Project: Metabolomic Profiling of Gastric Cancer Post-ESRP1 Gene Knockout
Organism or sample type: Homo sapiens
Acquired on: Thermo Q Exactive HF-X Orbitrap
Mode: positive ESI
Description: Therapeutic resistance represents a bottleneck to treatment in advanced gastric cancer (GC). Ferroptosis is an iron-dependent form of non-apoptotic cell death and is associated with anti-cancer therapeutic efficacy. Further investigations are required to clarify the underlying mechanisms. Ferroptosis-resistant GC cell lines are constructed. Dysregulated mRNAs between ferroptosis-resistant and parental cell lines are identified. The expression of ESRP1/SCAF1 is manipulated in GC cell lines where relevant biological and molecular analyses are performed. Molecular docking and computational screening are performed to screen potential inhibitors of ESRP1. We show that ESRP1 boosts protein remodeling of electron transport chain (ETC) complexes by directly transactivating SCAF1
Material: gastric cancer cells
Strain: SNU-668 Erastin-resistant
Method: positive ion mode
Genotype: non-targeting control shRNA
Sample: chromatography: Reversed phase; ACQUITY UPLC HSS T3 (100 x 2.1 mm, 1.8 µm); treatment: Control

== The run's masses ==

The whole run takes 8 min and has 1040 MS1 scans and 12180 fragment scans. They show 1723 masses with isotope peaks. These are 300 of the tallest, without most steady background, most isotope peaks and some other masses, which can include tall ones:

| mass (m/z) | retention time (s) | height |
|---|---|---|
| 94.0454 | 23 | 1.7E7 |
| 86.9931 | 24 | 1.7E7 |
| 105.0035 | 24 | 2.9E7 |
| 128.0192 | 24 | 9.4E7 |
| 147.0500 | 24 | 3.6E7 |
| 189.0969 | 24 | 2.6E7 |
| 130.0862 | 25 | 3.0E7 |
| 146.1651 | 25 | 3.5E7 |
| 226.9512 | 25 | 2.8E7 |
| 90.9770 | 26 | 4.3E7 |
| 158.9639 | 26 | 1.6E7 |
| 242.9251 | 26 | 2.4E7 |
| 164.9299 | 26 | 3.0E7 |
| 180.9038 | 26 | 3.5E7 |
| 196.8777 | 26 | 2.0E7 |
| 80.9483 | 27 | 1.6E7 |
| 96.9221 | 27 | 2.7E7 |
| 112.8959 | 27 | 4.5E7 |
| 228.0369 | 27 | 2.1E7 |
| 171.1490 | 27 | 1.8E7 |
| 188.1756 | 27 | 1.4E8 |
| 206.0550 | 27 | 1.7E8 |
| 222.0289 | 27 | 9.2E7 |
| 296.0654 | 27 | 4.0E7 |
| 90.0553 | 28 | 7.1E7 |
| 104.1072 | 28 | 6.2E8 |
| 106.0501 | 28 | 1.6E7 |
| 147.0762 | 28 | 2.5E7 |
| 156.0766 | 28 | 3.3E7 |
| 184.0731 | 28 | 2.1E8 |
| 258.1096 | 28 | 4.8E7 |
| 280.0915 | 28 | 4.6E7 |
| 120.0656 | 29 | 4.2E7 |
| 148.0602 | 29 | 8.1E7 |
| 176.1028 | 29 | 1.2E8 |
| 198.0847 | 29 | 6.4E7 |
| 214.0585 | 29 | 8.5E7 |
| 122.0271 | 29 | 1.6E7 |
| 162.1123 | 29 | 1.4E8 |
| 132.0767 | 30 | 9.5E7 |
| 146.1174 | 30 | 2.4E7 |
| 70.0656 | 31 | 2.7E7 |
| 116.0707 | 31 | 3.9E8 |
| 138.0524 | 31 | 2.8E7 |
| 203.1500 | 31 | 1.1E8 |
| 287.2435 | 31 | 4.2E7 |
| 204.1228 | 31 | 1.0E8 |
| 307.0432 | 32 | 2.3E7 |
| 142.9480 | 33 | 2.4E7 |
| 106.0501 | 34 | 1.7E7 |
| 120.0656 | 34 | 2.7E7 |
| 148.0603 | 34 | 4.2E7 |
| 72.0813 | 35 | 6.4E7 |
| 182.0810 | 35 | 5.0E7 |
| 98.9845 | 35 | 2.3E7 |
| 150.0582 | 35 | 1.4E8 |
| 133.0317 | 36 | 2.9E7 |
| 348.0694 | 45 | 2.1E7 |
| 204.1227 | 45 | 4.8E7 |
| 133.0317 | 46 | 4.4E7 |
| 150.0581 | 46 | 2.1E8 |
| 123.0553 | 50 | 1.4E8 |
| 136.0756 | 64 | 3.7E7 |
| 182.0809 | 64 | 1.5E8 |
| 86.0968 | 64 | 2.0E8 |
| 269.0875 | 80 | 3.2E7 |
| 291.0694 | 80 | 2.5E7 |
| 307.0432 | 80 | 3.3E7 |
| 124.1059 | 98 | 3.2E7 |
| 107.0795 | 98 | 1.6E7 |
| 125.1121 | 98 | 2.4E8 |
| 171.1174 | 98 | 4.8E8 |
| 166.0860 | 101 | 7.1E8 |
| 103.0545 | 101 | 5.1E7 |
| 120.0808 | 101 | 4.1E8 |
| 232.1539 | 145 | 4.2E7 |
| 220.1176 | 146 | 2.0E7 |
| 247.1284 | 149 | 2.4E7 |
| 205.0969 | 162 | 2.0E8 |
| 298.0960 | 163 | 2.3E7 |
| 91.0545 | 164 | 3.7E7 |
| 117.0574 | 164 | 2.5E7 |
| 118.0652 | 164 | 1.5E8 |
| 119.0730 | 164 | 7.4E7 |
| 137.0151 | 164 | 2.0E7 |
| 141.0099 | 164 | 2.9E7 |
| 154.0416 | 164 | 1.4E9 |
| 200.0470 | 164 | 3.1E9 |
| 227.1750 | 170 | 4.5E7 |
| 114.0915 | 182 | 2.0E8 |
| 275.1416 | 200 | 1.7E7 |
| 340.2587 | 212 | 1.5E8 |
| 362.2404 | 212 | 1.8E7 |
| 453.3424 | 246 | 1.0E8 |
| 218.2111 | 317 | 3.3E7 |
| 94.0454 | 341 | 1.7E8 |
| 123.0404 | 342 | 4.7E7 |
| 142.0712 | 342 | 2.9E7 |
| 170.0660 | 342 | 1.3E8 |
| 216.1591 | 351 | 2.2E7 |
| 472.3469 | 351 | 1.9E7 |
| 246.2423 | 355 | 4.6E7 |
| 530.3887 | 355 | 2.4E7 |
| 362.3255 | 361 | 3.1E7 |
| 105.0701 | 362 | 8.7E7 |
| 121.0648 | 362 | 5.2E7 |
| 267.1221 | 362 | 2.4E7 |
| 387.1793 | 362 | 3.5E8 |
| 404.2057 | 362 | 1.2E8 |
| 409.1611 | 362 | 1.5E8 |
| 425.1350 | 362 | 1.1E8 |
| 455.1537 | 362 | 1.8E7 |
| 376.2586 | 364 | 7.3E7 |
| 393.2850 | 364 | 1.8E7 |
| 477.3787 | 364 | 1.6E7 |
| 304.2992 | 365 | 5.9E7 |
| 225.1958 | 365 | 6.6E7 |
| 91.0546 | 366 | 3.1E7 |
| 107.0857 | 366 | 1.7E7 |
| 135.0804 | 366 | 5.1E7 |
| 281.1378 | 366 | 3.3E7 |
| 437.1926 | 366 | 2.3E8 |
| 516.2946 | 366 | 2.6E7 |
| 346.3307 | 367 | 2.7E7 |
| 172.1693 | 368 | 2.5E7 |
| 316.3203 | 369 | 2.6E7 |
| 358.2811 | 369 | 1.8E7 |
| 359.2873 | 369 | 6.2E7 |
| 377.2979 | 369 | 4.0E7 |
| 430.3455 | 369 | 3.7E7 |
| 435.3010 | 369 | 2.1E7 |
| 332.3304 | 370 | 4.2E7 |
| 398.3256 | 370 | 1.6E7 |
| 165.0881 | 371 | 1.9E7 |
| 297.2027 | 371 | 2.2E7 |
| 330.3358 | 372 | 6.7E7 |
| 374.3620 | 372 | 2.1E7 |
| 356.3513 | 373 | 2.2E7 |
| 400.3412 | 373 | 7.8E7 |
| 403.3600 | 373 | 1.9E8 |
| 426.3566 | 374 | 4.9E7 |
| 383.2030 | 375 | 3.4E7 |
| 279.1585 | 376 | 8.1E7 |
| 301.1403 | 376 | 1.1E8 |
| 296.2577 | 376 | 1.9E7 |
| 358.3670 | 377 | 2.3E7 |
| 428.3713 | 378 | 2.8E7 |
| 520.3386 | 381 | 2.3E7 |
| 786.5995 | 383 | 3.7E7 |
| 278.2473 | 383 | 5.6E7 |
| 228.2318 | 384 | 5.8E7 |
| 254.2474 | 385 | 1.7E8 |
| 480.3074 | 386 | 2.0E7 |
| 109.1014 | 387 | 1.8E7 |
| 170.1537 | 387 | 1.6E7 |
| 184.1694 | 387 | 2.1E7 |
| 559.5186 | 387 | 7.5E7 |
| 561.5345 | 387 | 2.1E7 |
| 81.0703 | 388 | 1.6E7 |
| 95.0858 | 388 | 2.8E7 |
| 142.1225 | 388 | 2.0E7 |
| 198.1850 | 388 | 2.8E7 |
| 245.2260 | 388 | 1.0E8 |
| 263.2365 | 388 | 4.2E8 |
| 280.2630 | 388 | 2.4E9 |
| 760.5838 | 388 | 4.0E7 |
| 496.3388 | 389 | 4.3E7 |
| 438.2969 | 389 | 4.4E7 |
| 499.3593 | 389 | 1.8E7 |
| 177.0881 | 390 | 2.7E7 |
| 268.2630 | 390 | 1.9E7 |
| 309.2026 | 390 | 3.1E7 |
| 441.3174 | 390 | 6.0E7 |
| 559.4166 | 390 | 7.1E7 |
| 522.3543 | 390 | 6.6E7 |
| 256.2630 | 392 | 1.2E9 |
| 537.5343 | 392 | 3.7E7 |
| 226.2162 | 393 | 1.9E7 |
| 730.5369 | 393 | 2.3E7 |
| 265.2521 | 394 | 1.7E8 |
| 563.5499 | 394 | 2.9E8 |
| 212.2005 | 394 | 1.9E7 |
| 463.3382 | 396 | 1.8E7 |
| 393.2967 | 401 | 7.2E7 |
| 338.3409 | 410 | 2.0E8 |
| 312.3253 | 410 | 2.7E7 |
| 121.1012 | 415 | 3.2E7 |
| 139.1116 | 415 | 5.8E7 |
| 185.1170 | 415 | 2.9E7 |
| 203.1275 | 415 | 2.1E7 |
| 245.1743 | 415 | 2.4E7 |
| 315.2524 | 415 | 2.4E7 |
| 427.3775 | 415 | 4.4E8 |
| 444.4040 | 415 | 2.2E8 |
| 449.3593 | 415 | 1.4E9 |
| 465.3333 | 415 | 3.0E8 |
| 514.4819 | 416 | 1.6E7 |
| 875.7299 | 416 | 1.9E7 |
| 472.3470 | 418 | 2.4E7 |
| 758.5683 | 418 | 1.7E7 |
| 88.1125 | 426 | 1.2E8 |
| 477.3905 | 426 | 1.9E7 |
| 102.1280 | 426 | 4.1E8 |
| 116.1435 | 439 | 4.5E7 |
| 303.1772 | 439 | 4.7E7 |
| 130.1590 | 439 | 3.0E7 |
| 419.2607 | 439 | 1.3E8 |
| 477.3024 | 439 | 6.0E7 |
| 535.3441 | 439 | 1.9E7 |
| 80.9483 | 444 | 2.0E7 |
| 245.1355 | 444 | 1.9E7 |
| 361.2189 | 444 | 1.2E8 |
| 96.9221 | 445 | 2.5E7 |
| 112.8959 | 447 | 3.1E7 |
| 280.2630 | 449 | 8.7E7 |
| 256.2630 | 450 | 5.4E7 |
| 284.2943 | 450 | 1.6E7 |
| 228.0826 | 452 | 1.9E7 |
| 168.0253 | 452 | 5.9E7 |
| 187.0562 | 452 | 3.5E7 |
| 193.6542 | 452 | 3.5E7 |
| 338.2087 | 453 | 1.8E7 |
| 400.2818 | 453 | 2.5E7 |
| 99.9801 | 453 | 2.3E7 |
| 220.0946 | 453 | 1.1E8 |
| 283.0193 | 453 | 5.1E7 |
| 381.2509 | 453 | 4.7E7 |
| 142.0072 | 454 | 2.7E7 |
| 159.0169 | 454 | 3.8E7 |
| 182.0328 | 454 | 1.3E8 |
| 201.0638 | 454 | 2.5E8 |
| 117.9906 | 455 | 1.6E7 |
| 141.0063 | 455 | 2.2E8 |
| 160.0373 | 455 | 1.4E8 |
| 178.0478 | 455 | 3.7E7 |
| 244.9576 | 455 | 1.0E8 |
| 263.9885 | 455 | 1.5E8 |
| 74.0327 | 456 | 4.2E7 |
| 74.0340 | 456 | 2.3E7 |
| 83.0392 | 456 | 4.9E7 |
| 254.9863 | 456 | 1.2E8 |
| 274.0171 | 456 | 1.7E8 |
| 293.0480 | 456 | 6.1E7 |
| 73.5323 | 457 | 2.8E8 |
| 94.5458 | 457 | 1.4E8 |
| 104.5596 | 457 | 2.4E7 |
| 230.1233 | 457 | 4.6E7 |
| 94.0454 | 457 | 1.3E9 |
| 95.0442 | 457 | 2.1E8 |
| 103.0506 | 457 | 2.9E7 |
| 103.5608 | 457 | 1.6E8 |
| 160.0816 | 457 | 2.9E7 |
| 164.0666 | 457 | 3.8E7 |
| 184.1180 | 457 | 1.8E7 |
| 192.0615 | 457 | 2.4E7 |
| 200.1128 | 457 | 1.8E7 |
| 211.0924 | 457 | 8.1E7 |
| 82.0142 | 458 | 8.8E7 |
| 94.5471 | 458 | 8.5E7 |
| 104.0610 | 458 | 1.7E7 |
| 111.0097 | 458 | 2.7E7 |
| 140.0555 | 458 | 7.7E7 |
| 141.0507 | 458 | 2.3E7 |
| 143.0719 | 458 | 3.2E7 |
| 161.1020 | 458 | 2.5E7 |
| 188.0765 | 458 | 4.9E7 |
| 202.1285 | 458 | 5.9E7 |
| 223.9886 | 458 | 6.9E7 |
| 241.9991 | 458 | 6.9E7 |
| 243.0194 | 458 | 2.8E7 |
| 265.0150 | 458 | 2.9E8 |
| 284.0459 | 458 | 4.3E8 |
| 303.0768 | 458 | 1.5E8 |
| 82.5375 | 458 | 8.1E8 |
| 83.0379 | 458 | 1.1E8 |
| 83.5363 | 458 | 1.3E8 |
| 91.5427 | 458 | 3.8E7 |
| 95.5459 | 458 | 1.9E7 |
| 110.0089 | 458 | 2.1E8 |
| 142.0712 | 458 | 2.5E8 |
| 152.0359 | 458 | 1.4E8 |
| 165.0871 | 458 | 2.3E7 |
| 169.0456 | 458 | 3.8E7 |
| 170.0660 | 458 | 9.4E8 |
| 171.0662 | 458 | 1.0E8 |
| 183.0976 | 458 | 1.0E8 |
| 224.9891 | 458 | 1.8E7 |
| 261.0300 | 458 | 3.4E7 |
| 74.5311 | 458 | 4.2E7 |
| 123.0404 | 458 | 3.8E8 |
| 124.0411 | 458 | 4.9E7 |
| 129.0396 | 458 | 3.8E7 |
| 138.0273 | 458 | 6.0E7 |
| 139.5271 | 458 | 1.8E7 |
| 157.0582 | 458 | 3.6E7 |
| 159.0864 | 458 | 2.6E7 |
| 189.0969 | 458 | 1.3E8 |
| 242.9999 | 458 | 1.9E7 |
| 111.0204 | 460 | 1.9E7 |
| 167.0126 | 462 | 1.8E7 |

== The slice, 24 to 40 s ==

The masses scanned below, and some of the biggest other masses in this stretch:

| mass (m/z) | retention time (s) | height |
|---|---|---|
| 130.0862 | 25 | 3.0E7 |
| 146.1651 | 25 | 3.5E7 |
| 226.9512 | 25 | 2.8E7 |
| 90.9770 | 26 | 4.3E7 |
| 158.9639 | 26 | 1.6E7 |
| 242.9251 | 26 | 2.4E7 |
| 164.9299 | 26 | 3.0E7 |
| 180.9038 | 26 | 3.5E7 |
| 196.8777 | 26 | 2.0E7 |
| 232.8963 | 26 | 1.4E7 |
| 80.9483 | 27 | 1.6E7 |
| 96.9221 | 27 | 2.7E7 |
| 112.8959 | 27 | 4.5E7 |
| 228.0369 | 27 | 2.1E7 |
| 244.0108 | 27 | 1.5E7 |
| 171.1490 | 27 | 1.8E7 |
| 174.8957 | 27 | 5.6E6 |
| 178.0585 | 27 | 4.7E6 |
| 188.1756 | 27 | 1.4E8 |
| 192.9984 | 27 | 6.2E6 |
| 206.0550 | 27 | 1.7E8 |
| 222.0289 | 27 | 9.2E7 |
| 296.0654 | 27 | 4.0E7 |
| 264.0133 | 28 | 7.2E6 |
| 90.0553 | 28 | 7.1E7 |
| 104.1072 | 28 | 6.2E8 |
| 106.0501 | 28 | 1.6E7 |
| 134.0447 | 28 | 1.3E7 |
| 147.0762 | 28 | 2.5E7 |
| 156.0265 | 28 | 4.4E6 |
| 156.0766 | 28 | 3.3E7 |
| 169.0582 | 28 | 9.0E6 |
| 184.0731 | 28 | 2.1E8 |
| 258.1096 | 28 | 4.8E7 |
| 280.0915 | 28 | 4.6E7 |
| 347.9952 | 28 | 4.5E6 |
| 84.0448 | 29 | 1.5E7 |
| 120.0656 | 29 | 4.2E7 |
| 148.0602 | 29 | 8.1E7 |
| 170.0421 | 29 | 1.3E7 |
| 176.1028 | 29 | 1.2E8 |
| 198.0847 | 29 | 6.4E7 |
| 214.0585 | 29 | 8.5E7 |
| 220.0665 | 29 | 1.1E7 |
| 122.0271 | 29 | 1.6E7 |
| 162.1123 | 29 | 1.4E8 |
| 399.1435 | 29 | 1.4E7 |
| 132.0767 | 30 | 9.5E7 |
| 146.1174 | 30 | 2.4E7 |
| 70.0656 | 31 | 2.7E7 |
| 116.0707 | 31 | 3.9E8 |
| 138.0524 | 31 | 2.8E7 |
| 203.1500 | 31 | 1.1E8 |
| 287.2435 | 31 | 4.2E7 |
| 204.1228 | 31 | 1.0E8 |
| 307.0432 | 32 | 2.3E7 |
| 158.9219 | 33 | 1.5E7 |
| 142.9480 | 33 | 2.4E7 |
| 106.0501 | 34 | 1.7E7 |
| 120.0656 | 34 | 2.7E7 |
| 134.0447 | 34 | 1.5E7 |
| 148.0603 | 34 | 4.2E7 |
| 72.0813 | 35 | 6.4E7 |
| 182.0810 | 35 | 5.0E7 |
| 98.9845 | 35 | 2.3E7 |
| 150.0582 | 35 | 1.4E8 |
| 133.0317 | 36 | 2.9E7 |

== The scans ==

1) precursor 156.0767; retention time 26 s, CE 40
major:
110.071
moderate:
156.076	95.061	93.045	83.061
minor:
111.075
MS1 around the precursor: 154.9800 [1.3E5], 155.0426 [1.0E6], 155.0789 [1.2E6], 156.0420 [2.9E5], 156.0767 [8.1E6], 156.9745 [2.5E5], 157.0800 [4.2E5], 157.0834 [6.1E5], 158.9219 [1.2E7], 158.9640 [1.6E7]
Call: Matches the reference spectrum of histidine. Formula C6H9N3O2, ion [M+H]+, structure NC(Cc1cnc[nH]1)C(=O)O.
Annotated peaks:
  156.076 = C6H10N3O2+ (precursor)
  110.071 = C5H8N3+ histidine immonium
  95.061 = C5H7N2+ loss of CH3NO2
  93.045 = C5H5N2+ loss of CH5NO2
  83.061 = C4H7N2+ (piece *Cc1cnc[nH]1)

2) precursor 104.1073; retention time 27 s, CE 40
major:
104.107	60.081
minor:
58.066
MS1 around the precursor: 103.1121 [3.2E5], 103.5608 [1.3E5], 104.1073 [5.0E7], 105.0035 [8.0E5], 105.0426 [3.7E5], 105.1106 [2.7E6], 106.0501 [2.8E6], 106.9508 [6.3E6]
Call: Composition C5H14NO+; not identified further. Estimated probability 1.00. Class: Organonitrogen compounds. Possibly formed in the source.
Annotated peaks:
  104.107 = C5H14NO+ (precursor)
  60.081 = C3H10N+ loss of C2H4O
  58.066 = C3H8N+ loss of C2H6O

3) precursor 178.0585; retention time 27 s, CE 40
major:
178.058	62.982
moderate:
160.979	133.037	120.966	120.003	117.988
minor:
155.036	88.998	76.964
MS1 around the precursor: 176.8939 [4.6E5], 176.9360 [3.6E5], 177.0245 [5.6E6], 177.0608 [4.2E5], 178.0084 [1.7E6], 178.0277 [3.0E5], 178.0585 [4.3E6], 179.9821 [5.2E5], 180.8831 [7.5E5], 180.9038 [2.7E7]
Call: Elutes with scan 1, and the two masses fit one molecule, C6H9N3O2, as [M+H]+ there and [M+Na]+ here. So this ion is probably C6H9N3NaO2+.

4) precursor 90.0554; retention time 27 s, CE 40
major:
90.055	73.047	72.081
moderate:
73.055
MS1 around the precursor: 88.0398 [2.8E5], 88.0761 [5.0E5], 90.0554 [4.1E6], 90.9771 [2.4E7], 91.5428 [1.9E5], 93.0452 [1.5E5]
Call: Reads as siloxane background ion. A better scan would help confirm this. Estimated probability 0.93.

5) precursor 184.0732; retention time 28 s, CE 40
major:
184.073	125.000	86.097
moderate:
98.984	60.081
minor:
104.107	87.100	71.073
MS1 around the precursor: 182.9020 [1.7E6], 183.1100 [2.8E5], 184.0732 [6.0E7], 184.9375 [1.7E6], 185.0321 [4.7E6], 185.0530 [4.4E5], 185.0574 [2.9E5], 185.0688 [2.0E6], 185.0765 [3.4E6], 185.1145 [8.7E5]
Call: Composition C7H15KNO2+; not identified further. Another ion of the same compound would help confirm this. Estimated probability 0.98.
Annotated peaks:
  184.073 = C7H15KNO2+ (precursor)
  125.000 = C4H6KO2+ loss of C3H9N
  104.107 = C5H14NO+ loss of C2HKO
  98.984 = C2H4KO2+ loss of C5H11N
  86.097 = C5H12N+ loss of C2H3KO2
  60.081 = C3H10N+

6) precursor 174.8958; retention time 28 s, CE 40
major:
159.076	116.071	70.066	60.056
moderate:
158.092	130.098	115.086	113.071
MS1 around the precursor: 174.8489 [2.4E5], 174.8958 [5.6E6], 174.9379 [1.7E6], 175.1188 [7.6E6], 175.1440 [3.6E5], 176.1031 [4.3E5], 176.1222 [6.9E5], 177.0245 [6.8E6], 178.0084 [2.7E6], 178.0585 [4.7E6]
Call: Unassigned. The spectrum may be mixed.

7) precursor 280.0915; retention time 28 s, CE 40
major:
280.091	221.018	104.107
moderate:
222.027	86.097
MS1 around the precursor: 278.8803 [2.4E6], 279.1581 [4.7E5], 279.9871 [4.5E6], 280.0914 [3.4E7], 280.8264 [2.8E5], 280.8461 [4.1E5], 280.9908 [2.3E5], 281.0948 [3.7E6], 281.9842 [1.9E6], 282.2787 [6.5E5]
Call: Glycero-3-phosphocholine, C8H20NO6P, [M+Na]+, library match (level 2). SMILES C[N+](C)(C)CCOP(=O)([O-])OCC(O)CO. Compound class: Glycerophospholipids.
Annotated peaks:
  280.091 = C8H20NNaO6P+ (precursor)
  221.018 = C5H11NaO6P+ (piece *CCOP(=O)([O-])OCC(O)CO)
  104.107 = C5H14NO+ choline
  86.097 = C5H12N+

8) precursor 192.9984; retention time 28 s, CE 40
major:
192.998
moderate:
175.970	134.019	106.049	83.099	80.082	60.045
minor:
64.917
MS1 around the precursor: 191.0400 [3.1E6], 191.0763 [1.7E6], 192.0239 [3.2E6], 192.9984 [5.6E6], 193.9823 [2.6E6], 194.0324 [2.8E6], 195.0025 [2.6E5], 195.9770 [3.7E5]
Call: Tentative composition C4H7KN2NaO3+. Another ion of the same compound would help confirm this.

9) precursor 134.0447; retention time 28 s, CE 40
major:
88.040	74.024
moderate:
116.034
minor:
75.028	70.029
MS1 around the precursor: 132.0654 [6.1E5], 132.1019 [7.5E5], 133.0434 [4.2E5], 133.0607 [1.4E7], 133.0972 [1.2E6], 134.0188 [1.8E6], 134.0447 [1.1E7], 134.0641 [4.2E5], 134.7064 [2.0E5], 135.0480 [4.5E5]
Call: C4H7NO4, seen as [M+H]+; assigned to Aspartic acid, NC(CC(=O)O)C(=O)O. Estimated probability 0.97. Class: Carboxylic acids and derivatives.
Annotated peaks:
  116.034 = C4H6NO3+ loss of H2O
  88.040 = C3H6NO2+ loss of CH2O2
  74.024 = C2H4NO2+ loss of C2H4O2
  70.029 = C3H4NO+ loss of CH2O2 + H2O
Possible structures for C4H7NO4 [M+H]+ (probability):
  Aspartic acid, NC(CC(=O)O)C(=O)O (0.97)
  other (0.03)

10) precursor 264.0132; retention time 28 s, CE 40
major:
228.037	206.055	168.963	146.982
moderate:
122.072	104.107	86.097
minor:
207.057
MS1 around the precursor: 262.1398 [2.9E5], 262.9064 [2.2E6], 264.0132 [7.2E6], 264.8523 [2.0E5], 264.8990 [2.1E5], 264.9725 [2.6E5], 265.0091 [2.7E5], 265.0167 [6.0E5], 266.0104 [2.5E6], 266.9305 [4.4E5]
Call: Mass differences fit HCl to 228.037.

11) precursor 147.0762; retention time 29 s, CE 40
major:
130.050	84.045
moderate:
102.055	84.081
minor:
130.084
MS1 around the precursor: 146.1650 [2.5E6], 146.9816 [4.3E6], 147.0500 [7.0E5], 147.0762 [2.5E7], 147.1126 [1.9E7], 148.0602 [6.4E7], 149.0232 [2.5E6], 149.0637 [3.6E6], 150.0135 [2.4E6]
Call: Putatively Glutamine (C5H10N2O3, [M+H]+): NC(CCC(=N)O)C(=O)O. Compound class: Organic acids and derivatives > Carboxylic acids and derivatives.
Annotated peaks:
  130.050 = C5H8NO3+ loss of NH3
  102.055 = C4H8NO2+ loss of CH3NO
  84.045 = C4H6NO+ loss of CH5NO2

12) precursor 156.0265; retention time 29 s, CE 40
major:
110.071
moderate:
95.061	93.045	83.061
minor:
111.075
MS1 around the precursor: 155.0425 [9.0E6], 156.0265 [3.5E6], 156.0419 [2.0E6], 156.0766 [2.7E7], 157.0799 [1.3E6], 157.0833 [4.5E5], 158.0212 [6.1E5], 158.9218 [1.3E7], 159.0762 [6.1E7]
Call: Comes out with scan 9, and the two masses fit one molecule, C4H7NO4, as [M+H]+ there and [M+Na]+ here. That would make the ion C4H7NNaO4+.

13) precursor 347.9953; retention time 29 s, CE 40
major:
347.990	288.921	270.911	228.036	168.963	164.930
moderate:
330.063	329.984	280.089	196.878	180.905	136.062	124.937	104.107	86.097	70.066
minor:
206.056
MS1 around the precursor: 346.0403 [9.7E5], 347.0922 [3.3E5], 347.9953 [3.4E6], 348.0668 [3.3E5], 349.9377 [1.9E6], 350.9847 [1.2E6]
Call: Reads as inorganic or metal-containing ion. Estimated probability 0.65.

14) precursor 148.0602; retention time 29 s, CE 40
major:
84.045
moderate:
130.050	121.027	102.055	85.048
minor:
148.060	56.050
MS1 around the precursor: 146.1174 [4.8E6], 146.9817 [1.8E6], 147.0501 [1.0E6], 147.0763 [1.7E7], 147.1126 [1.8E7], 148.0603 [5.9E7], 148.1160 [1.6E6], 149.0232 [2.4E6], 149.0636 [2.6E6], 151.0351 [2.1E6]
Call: Neutral formula C5H9NO4 ([M+H]+); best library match glutamic acid, SMILES NC(CCC(=O)O)C(=O)O.
Annotated peaks:
  148.060 = C5H10NO4+ (precursor)
  130.050 = C5H8NO3+ loss of H2O
  102.055 = C4H8NO2+ loss of CH2O2
  84.045 = C4H6NO+ loss of CH2O2 + H2O
  56.050 = C3H6N+ loss of C2H4O4

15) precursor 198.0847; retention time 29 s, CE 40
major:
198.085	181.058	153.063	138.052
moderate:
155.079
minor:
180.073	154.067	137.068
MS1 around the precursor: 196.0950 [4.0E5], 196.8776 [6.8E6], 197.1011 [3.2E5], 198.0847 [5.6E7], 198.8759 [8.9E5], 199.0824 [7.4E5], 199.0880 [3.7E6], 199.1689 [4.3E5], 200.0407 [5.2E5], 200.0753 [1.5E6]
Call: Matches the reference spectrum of Citrulline. Formula C6H13N3O3, ion [M+Na]+, structure NC(=O)NCCCC(N)C(=O)O. Compound class: Carboxylic acids and derivatives.
Annotated peaks:
  198.085 = C6H13N3NaO3+ (precursor)
  181.058 = C6H10N2NaO3+ loss of NH3
  155.079 = C5H12N2NaO2+ loss of HNCO
  153.063 = C5H10N2NaO2+ loss of CH3NO
  138.052 = C5H9NNaO2+ loss of CH4N2O
  137.068 = C5H10N2NaO+ loss of CH3NO2

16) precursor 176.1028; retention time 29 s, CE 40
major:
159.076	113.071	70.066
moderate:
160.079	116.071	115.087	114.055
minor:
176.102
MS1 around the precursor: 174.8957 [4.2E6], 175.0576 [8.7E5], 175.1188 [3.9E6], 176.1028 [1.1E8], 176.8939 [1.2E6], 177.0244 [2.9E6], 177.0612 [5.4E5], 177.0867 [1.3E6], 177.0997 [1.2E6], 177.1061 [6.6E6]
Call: Elutes with scan 15, and the two masses fit one molecule, C6H13N3O3, as [M+Na]+ there and [M+H]+ here. Putatively Citrulline (C6H13N3O3, [M+H]+): NC(=O)NCCCC(N)C(=O)O.
Annotated peaks:
  176.102 = C6H14N3O3+ (precursor)
  159.076 = C6H11N2O3+ loss of NH3
  116.071 = C5H10NO2+ (piece *CCCC(N)C(=O)O)
  115.087 = C5H11N2O+ loss of CH3NO2
  114.055 = C5H8NO2+ loss of CH6N2O
  113.071 = C5H9N2O+ loss of CH5NO2
  70.066 = C4H8N+

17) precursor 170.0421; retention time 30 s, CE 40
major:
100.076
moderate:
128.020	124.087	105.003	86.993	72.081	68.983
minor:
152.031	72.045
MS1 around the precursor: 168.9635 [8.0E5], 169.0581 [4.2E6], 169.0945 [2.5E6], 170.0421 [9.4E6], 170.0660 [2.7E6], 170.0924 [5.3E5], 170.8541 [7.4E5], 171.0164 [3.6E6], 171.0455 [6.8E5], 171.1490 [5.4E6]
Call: Elutes with scan 14, and together they fit one molecule, C5H9NO4, as [M+H]+ there and [M+Na]+ here. So this ion is probably C5H9NNaO4+.

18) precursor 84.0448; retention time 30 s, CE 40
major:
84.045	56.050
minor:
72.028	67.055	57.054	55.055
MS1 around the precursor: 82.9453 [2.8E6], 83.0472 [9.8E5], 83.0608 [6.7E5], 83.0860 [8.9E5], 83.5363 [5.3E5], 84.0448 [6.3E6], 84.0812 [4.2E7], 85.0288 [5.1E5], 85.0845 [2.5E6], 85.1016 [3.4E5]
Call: Comes out with scan 14, whose fragments include this mass, so it may be a piece formed before the scan. From this scan alone: Mass differences fit CO to 56.050. Low-mass fragments fit 56.050 C3H6N+. The spectrum may be mixed.

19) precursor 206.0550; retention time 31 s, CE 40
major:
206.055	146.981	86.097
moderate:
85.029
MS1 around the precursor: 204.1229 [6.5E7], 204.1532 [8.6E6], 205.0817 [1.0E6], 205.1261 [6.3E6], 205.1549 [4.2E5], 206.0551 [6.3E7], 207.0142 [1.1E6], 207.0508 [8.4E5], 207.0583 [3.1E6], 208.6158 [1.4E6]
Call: Likely Phosphocholine, C[N+](C)(C)CCOP(=O)([O-])O (C5H14NO4P, [M+Na]+). Estimated probability 0.90. Class: Organic phosphoric acids and derivatives.
Annotated peaks:
  206.055 = C5H14NNaO4P+ (precursor)
  146.981 = C2H5NaO4P+ loss of C3H9N
  86.097 = C5H12N+
Possible structures for C5H14NO4P [M+Na]+ (probability):
  Phosphocholine, C[N+](C)(C)CCOP(=O)([O-])O (0.90)
  other (0.10)

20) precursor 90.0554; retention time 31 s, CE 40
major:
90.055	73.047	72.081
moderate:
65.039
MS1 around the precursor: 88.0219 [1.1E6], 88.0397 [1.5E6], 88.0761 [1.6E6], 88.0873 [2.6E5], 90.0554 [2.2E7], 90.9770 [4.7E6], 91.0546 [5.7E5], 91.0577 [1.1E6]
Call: Reads as siloxane background ion. Estimated probability 0.95.

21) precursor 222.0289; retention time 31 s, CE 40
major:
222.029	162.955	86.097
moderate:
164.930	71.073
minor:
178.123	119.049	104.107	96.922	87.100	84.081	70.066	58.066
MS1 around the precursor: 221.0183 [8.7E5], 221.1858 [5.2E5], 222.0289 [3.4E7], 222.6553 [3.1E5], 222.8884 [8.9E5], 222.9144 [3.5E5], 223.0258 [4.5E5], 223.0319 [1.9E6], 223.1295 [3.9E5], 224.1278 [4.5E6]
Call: Elutes with scan 19, and together they fit one molecule, C5H14NO4P, as [M+Na]+ there and [M+K]+ here. Likely Phosphocholine, C[N+](C)(C)CCOP(=O)([O-])O (C5H14NO4P, [M+K]+). Estimated probability 0.88.
Annotated peaks:
  222.029 = C5H14KNO4P+ (precursor)
  162.955 = C2H5KO4P+ loss of C3H9N
  104.107 = C5H14NO+ choline
  86.097 = C5H12N+
  84.081 = C5H10N+
  70.066 = C4H8N+
  58.066 = C3H8N+ dimethyliminium
Possible structures for C5H14NO4P [M+K]+ (probability):
  Phosphocholine, C[N+](C)(C)CCOP(=O)([O-])O (0.88)
  other (0.12)

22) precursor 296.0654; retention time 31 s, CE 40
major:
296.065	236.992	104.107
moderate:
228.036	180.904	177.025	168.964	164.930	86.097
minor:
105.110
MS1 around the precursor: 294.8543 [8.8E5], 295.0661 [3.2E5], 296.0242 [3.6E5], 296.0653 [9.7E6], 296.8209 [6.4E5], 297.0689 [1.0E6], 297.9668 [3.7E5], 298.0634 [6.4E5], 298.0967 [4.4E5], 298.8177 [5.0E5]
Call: Elutes with scan 7, and the two masses fit one molecule, C8H20NO6P, as [M+Na]+ there and [M+K]+ here. Likely Glycero-3-phosphocholine, C[N+](C)(C)CCOP(=O)([O-])OCC(O)CO (C8H20NO6P, [M+K]+). Estimated probability 0.88.
Annotated peaks:
  296.065 = C8H20KNO6P+ (precursor)
  236.992 = C5H11KO6P+ (piece *CCOP(=O)([O-])OCC(O)CO)
  104.107 = C5H14NO+ choline
  86.097 = C5H12N+
Possible structures for C8H20NO6P [M+K]+ (probability):
  Glycero-3-phosphocholine, C[N+](C)(C)CCOP(=O)([O-])OCC(O)CO (0.88)
  other (0.12)

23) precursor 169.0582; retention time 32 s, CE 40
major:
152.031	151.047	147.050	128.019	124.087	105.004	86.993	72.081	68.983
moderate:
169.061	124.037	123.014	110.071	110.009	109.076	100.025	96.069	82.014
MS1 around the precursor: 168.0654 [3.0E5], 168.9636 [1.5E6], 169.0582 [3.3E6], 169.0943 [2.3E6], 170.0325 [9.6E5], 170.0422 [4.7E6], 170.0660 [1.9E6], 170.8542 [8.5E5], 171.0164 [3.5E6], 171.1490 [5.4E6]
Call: Comes out with scan 11, and together they fit one molecule, C5H10N2O3, as [M+H]+ there and [M+Na]+ here. Likely Glutamine, NC(=O)CCC(N)C(=O)O (C5H10N2O3, [M+Na]+). Estimated probability 0.74. Class: Carboxylic acids and derivatives. The spectrum may be mixed.
Annotated peaks:
  151.047 = C5H8N2NaO2+ loss of H2O
  124.037 = C4H7NNaO2+ loss of CH3NO
  72.081 = C4H10N+ loss of CNNaO3
Possible structures for C5H10N2O3 [M+Na]+ (probability):
  Glutamine, NC(=O)CCC(N)C(=O)O (0.74)
  other (0.26)

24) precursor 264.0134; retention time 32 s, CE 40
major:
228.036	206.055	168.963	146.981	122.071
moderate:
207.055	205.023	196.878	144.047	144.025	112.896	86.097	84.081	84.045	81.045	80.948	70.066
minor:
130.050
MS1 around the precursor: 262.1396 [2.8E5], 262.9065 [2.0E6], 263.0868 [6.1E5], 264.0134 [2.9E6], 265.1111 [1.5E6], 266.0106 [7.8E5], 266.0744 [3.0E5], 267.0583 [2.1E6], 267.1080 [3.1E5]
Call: Mass differences fit HCl to 228.036.

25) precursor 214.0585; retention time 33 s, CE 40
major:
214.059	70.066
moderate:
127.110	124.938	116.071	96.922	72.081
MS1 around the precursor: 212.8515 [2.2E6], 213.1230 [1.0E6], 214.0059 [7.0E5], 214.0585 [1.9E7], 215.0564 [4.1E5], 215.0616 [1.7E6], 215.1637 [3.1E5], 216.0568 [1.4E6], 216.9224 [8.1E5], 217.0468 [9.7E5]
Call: Elutes with scan 15, and the two masses fit one molecule, C6H13N3O3, as [M+Na]+ there and [M+K]+ here. Likely Citrulline, NC(=O)NCCCC(N)C(=O)O (C6H13N3O3, [M+K]+). Estimated probability 0.89. Class: Carboxylic acids and derivatives. Another ion of the same compound would help confirm this.
Annotated peaks:
  214.059 = C6H13KN3O3+ (precursor)
  116.071 = C5H10NO2+ (piece *CCCC(N)C(=O)O)
  72.081 = C4H10N+
  70.066 = C4H8N+

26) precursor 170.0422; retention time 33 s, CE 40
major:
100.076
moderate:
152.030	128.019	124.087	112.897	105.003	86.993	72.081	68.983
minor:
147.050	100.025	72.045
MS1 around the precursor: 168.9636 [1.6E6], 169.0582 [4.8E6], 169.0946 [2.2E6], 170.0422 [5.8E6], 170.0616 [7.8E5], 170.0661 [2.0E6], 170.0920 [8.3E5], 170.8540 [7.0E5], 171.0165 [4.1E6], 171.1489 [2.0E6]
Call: Elutes with scan 14, and the two masses fit one molecule, C5H9NO4, as [M+H]+ there and [M+Na]+ here. That would make the ion C5H9NNaO4+.

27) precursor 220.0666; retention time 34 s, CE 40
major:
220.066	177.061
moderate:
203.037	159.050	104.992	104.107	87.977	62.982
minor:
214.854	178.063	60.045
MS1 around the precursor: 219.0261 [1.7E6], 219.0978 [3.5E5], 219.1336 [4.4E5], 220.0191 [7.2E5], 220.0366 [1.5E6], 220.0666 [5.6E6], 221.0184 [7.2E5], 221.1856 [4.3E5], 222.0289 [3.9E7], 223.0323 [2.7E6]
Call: Elutes with scan 15, and together they fit one molecule, C6H13N3O3, as [M+Na]+ there and [M+2Na-H]+ here. Going by this scan only: Mass differences fit HNCO to 177.061.

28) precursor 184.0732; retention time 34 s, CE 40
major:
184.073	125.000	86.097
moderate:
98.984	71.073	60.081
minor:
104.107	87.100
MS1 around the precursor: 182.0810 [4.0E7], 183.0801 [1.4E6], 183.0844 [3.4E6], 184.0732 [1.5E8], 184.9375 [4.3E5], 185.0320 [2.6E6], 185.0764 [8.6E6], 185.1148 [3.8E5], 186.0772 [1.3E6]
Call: Elutes with scan 19, and together they fit one molecule, C5H14NO4P, as [M+Na]+ there and [M+H]+ here. Without that clue: Ion C7H15KNO2+, likely [M+K]+ of C7H15NO2; structure open. Another ion of the same compound would help confirm this. Estimated probability 0.77.
Annotated peaks:
  184.073 = C7H15KNO2+ (precursor)
  125.000 = C4H6KO2+ loss of C3H9N
  104.107 = C5H14NO+ loss of C2HKO
  98.984 = C2H4KO2+ loss of C5H11N
  86.097 = C5H12N+ loss of C2H3KO2
  60.081 = C3H10N+

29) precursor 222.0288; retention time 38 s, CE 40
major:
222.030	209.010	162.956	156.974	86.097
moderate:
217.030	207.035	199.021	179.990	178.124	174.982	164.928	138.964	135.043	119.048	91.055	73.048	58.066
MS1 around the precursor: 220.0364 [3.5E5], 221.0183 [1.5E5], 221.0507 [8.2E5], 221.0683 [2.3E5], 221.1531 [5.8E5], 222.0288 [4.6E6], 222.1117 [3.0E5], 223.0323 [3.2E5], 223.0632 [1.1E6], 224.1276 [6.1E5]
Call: Appears at about the same time as scan 19, and the two masses fit one molecule, C5H14NO4P, as [M+Na]+ there and [M+K]+ here. C5H14NO4P, seen as [M+K]+; assigned to Phosphocholine, C[N+](C)(C)CCOP(=O)([O-])O. Estimated probability 0.98.
Annotated peaks:
  222.030 = C5H14KNO4P+ (precursor)
  162.956 = C2H5KO4P+ loss of C3H9N
  86.097 = C5H12N+
  58.066 = C3H8N+ dimethyliminium
Possible structures for C5H14NO4P [M+K]+ (probability):
  Phosphocholine, C[N+](C)(C)CCOP(=O)([O-])O (0.98)
  other (0.02)

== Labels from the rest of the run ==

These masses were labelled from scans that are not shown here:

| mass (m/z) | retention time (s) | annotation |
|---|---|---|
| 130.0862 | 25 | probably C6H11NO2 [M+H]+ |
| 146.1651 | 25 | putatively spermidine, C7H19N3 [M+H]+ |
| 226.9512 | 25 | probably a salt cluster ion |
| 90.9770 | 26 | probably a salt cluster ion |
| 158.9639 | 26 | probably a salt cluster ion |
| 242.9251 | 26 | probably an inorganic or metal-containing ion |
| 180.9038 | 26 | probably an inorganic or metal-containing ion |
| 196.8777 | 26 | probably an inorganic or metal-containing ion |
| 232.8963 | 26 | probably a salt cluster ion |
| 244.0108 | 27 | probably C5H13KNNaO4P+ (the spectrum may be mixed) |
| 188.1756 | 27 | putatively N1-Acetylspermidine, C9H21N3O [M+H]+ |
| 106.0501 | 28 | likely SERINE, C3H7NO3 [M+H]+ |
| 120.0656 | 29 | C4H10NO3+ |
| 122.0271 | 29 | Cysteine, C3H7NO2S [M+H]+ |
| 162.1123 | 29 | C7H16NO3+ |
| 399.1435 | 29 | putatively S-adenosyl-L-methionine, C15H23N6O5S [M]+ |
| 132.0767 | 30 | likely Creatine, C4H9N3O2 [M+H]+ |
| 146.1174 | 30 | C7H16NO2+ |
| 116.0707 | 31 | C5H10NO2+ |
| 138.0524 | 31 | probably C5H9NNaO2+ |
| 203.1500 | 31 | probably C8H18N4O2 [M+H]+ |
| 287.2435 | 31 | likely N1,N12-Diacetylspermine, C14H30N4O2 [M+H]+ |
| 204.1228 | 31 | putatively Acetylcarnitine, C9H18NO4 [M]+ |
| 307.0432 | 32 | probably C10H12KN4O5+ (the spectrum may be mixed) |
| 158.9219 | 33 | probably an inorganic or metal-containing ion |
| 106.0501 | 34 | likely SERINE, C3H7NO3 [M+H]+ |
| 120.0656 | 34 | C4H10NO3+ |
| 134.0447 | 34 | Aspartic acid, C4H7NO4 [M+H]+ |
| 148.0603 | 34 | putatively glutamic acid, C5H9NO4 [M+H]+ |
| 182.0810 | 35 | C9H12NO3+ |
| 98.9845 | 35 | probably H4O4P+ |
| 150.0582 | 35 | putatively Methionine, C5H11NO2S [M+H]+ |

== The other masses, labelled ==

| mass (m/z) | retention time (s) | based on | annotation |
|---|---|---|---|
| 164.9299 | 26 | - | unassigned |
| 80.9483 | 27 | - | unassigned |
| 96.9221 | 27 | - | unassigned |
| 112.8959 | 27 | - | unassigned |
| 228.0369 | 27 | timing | probably [M+2Na-H]+ of the molecule that gives 206.0550 (likely Phosphocholine) |
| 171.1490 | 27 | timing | probably [M+H-NH3]+ of the molecule that gives 188.1756 (putatively N1-Acetylspermidine) |
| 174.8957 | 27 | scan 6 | unassigned |
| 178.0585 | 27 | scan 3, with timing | probably [M+Na]+ of the molecule that gives 156.0766 (putatively histidine) |
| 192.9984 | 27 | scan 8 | tentatively C4H7KN2NaO3+ |
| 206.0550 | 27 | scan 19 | likely Phosphocholine, C5H14NO4P [M+Na]+ |
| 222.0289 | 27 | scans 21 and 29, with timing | probably [M+K]+ of the molecule that gives 206.0550 (likely Phosphocholine) |
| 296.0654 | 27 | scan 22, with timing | probably [M+K]+ of the molecule that gives 280.0915 (putatively Glycero-3-phosphocholine) |
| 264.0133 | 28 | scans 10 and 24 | unassigned |
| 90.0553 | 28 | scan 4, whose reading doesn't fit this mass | unassigned |
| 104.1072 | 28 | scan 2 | C5H14NO+ |
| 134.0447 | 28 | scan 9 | Aspartic acid, C4H7NO4 [M+H]+ |
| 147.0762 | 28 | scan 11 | putatively Glutamine, C5H10N2O3 [M+H]+ |
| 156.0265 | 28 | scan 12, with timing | probably [M+Na]+ of the molecule that gives 134.0447 (Aspartic acid) |
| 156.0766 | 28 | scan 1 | putatively histidine, C6H9N3O2 [M+H]+ |
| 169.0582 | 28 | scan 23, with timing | probably [M+Na]+ of the molecule that gives 147.0762 (putatively Glutamine) |
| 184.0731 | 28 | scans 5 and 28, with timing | probably C7H15NO2 [M+K]+, though it may just be [M+H]+ of the molecule that gives 206.0550 (likely Phosphocholine) |
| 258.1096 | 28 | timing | probably [M+H]+ of the molecule that gives 280.0915 (putatively Glycero-3-phosphocholine) |
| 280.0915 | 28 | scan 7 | putatively Glycero-3-phosphocholine, C8H20NO6P [M+Na]+ |
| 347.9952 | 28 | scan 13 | probably an inorganic or metal-containing ion |
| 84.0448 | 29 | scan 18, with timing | probably an in-source fragment of the molecule that gives 148.0602 (putatively glutamic acid) |
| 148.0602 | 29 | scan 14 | putatively glutamic acid, C5H9NO4 [M+H]+ |
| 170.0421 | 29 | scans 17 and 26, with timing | probably [M+Na]+ of the molecule that gives 148.0602 (putatively glutamic acid) |
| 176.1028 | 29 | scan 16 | putatively Citrulline, C6H13N3O3 [M+H]+ |
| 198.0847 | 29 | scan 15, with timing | probably [M+Na]+ of the molecule that gives 176.1028 (putatively Citrulline) |
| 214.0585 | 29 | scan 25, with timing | probably [M+K]+ of the molecule that gives 176.1028 (putatively Citrulline) |
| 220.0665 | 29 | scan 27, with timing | probably [M+2Na-H]+ of the molecule that gives 176.1028 (putatively Citrulline) |
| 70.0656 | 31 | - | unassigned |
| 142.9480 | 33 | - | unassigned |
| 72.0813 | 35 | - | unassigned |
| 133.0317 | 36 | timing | probably [M+H-NH3]+ of the molecule that gives 150.0582 (putatively Methionine) |

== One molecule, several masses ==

- At 27 s, 3 masses probably come from one molecule, likely Phosphocholine (C5H14NO4P): 206.0550 [M+Na]+, 222.0289 [M+K]+ and 228.0369 [M+2Na-H]+.
- At 27 s, 2 masses probably come from one molecule, putatively N1-Acetylspermidine (C9H21N3O): 188.1756 [M+H]+ and 171.1490 [M+H-NH3]+.
- At 28 s, 3 masses probably come from one molecule, putatively Glycero-3-phosphocholine (C8H20NO6P): 280.0915 [M+Na]+, 258.1096 [M+H]+ and 296.0654 [M+K]+.
- At 28 s, 2 masses probably come from one molecule, putatively histidine (C6H9N3O2): 156.0766 [M+H]+ and 178.0585 [M+Na]+.
- At 28 s, 2 masses probably come from one molecule, putatively Glutamine (C5H10N2O3): 147.0762 [M+H]+ and 169.0582 [M+Na]+.
- At 28 s, 2 masses probably come from one molecule, Aspartic acid (C4H7NO4): 134.0447 [M+H]+ and 156.0265 [M+Na]+.
- At 29 s, 4 masses probably come from one molecule, putatively Citrulline (C6H13N3O3): 176.1028 [M+H]+, 198.0847 [M+Na]+, 214.0585 [M+K]+ and 220.0665 [M+2Na-H]+.
- At 29 s, 3 masses probably come from one molecule, putatively glutamic acid (C5H9NO4): 148.0602 [M+H]+, 170.0421 [M+Na]+ and 84.0448 fragment.
- At 35 s, 2 masses probably come from one molecule, putatively Methionine (C5H11NO2S): 150.0582 [M+H]+ and 133.0317 [M+H-NH3]+.